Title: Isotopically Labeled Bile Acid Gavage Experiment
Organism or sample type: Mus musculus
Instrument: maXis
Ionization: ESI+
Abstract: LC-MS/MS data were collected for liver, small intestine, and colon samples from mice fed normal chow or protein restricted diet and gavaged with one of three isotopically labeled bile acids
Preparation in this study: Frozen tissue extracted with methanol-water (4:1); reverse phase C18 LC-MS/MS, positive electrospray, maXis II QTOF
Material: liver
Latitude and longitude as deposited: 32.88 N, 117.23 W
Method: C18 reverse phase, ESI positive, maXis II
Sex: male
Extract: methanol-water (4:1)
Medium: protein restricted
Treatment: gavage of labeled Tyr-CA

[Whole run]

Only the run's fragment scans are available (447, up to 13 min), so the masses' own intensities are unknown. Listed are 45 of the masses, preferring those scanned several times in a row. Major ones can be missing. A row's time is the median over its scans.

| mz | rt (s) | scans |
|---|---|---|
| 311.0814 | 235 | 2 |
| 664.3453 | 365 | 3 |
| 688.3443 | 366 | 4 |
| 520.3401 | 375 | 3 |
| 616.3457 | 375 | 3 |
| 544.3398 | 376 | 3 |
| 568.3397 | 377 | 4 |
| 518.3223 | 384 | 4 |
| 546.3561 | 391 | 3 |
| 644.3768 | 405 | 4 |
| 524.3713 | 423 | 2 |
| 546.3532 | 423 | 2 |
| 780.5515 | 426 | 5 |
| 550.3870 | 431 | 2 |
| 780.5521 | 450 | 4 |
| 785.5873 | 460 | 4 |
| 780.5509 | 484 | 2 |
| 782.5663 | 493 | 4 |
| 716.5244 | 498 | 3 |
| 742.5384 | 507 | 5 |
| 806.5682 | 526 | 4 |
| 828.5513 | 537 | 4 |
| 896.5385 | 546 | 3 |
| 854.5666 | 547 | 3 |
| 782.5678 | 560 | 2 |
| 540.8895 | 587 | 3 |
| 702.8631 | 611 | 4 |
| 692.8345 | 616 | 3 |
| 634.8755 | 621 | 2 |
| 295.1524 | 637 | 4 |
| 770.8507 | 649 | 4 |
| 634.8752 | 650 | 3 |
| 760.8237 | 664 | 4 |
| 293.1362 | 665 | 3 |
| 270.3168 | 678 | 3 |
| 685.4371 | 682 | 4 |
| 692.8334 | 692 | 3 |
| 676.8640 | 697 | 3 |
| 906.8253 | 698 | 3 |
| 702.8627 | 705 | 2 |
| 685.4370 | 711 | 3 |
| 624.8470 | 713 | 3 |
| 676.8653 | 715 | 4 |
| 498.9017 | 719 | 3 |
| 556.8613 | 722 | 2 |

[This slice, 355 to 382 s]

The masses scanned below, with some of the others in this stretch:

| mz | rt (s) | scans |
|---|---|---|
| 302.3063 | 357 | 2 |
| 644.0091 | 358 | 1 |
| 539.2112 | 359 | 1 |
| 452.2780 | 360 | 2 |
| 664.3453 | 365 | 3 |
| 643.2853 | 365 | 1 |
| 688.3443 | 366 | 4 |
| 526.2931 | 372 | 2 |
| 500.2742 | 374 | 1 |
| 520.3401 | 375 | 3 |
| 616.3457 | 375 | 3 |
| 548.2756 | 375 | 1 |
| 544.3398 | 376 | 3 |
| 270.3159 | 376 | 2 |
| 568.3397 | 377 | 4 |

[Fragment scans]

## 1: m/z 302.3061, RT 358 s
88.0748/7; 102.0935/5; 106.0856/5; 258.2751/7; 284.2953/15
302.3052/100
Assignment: Ion C18H40NO2+, likely [M+H]+ of C18H39NO2; structure open.

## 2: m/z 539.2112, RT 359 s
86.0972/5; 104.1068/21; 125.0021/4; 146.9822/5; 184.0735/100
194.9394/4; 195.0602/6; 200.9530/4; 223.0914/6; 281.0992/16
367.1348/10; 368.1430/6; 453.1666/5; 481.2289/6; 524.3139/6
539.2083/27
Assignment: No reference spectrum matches. No confident formula. Fragments with one fitting formula: 104.1068 C5H14NO+, 86.0972 C5H12N+.

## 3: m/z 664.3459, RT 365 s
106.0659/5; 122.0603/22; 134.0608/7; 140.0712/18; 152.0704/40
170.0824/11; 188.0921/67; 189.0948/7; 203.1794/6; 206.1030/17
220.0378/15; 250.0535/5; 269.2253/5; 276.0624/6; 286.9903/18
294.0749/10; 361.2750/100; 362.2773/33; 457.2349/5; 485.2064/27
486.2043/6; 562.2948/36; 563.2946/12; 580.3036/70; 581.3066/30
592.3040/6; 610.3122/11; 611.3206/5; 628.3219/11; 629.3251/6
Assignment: Ion C31H55NO12P+, likely [M+H]+ of C31H54NO12P; structure open. Confidence 0.80.
Assigned peaks:
  106.0659 C7H8N+
  122.0603 C7H8NO+
  134.0608 C8H8NO+
  140.0712 C7H10NO2+
  152.0704 C8H10NO2+
  170.0824 C8H12NO3+
  188.0921 C8H14NO4+
  203.1794 C15H23+
  206.1030 C8H16NO5+
  220.0378 C7H11NO5P+
  294.0749 C10H17NO7P+
  361.2750 C23H37O3+
  457.2349 C23H38O7P+
  562.2948 C30H45NO7P+
  580.3036 C30H47NO8P+
  592.3040 C31H47NO8P+
  610.3122 C28H51O12P+•
  611.3206 C28H52O12P+
Structure candidates for C31H54NO12P [M+H]+, most likely first:
  CCCCCC=CCC=CCC=CCC=CCCCC(=O)OC(CO)COP(=O)(O)OCCNCC1(O)OCC(O)C(O)C1O (in silico): 13%
  CCCCCC=CCC=CCC=CCC=CCCCC(=O)OCC(O)COP(=O)(O)OCCNCC1(O)OCC(O)C(O)C1O (in silico): 6%
  something else: 81%

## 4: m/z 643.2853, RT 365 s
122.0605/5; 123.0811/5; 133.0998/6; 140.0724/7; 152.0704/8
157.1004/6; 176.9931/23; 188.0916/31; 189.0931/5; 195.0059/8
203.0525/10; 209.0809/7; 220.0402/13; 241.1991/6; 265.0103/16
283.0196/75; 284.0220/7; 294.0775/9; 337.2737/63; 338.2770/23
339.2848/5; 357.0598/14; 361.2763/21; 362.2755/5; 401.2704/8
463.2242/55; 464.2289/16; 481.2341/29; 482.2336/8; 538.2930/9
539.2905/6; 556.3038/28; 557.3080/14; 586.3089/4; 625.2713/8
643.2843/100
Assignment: Tentatively the lipid LPI 20:4 (C29H49O12P, [M+Na]+). Confidence 0.54.
Assigned peaks:
  123.0811 C8H11O+
  176.9931 C3H7NaO5P+
  203.0525 C6H12NaO6+
  209.0809 C11H13O4+
  265.0103 C6H11NaO8P+
  283.0196 C6H13NaO9P+
  357.0598 C11H18O11P+
  361.2763 C23H37O3+
  401.2704 C25H37O4+
  463.2242 C23H37NaO6P+
  481.2341 C23H39NaO7P+
  643.2843 C29H49NaO12P+ (precursor)

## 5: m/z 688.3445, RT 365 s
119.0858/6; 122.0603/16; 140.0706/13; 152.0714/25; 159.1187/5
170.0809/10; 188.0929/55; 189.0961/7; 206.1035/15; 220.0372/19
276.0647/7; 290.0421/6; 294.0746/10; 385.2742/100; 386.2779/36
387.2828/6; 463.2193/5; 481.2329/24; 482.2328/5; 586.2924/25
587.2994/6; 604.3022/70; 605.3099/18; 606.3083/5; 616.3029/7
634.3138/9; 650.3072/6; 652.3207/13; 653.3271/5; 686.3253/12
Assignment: Tentatively CCC=CCC=CCC=CCC=CCC=CCC=CCCC(=O)OC(CO)COP(=O)(O)OCCNCC1(O)OCC(O)C(O)C1O or a related isomer (C33H54NO12P, [M+H]+). Confidence 0.51.
Assigned peaks:
  119.0858 C9H11+
  122.0603 C7H8NO+
  140.0706 C7H10NO2+
  152.0714 C8H10NO2+
  170.0809 C8H12NO3+
  188.0929 C8H14NO4+
  206.1035 C8H16NO5+
  220.0372 C7H11NO5P+
  276.0647 C10H15NO6P+
  294.0746 C10H17NO7P+
  481.2329 C24H35NO9+•
  482.2328 C24H37NO7P+
  586.2924 C29H47O10P+•
  587.2994 C29H48O10P+
  604.3022 C29H49O11P+•
  605.3099 C29H50O11P+
Structure candidates for C33H54NO12P [M+H]+, most likely first:
  CCC=CCC=CCC=CCC=CCC=CCC=CCCC(=O)OC(CO)COP(=O)(O)OCCNCC1(O)OCC(O)C(O)C1O: 37%
  CCC=CCC=CCC=CCC=CCC=CCC=CCCC(=O)OCC(O)COP(=O)(O)OCCNCC1(O)OCC(O)C(O)C1O: 33%
  something else: 30%

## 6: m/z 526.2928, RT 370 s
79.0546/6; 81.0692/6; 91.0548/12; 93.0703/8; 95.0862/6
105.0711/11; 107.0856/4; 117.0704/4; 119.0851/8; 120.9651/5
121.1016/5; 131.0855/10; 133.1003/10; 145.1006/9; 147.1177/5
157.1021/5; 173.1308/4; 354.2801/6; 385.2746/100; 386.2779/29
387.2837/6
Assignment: Lipid: LPE 22:6 (C27H44NO7P, [M+H]+). Double-bond position and branching are not determined.
Assigned peaks:
  79.0546 C6H7+
  81.0692 C6H9+
  91.0548 C7H7+
  93.0703 C7H9+
  95.0862 C7H11+
  105.0711 C8H9+
  107.0856 C8H11+
  117.0704 C9H9+
  119.0851 C9H11+
  121.1016 C9H13+
  131.0855 C10H11+
  147.1177 C11H15+
  157.1021 C12H13+
  354.2801 C24H36NO+
  385.2746 C25H37O3+

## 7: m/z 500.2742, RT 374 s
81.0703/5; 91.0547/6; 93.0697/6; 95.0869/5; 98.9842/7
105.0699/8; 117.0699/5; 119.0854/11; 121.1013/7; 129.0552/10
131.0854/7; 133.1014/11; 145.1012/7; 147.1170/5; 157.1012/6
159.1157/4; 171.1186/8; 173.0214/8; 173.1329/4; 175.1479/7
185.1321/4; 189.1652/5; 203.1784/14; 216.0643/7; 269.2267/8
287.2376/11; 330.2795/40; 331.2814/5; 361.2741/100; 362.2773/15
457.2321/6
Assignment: Best ion formula, uncertain: C27H38N3O6+. A better scan would help confirm this.

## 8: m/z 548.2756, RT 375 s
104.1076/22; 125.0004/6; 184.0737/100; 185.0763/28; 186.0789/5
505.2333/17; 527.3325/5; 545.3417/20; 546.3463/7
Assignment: Elutes with scan 6, and together they fit one molecule, C27H44NO7P, as [M+H]+ there and [M+Na]+ here. So this ion is probably C27H44NNaO7P+.
Assigned peaks:
  104.1076 C5H14NO+
  505.2333 C25H39NaO7P+

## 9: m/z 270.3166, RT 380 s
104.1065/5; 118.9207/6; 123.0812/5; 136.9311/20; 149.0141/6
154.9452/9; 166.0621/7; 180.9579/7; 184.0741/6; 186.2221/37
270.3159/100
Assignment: Ion formula C18H40N+; adduct and structure open. A better scan would help confirm this.

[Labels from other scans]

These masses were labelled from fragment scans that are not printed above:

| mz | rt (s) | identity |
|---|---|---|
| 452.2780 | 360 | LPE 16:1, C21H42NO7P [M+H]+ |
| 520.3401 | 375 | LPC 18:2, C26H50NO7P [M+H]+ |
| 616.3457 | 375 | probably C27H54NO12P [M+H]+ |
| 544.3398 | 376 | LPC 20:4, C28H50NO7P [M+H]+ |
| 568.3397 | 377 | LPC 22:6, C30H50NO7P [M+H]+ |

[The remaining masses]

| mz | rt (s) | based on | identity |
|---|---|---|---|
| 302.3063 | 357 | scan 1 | probably C18H39NO2 [M+H]+ |
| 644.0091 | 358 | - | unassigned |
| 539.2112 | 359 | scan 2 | unassigned |
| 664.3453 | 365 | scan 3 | probably C31H54NO12P [M+H]+ |
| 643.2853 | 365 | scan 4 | tentatively LPI 20:4, C29H49O12P [M+Na]+ |
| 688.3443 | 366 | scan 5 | tentatively CCC=CCC=CCC=CCC=CCC=CCC=CCCC(=O)OC(CO)COP(=O)(O)OCCNCC1(O)OCC(O)C(O)C1O or an isomer, C33H54NO12P [M+H]+ |
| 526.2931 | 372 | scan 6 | LPE 22:6, C27H44NO7P [M+H]+ |
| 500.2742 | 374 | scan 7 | tentatively C27H38N3O6+ |
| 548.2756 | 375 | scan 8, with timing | probably [M+Na]+ of the molecule that gives 526.2931 (LPE 22:6) |
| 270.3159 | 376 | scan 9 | probably C18H40N+ |

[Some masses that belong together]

- At 372 s, 2 masses probably come from one molecule, LPE 22:6 (C27H44NO7P): 526.2931 [M+H]+ and 548.2756 [M+Na]+.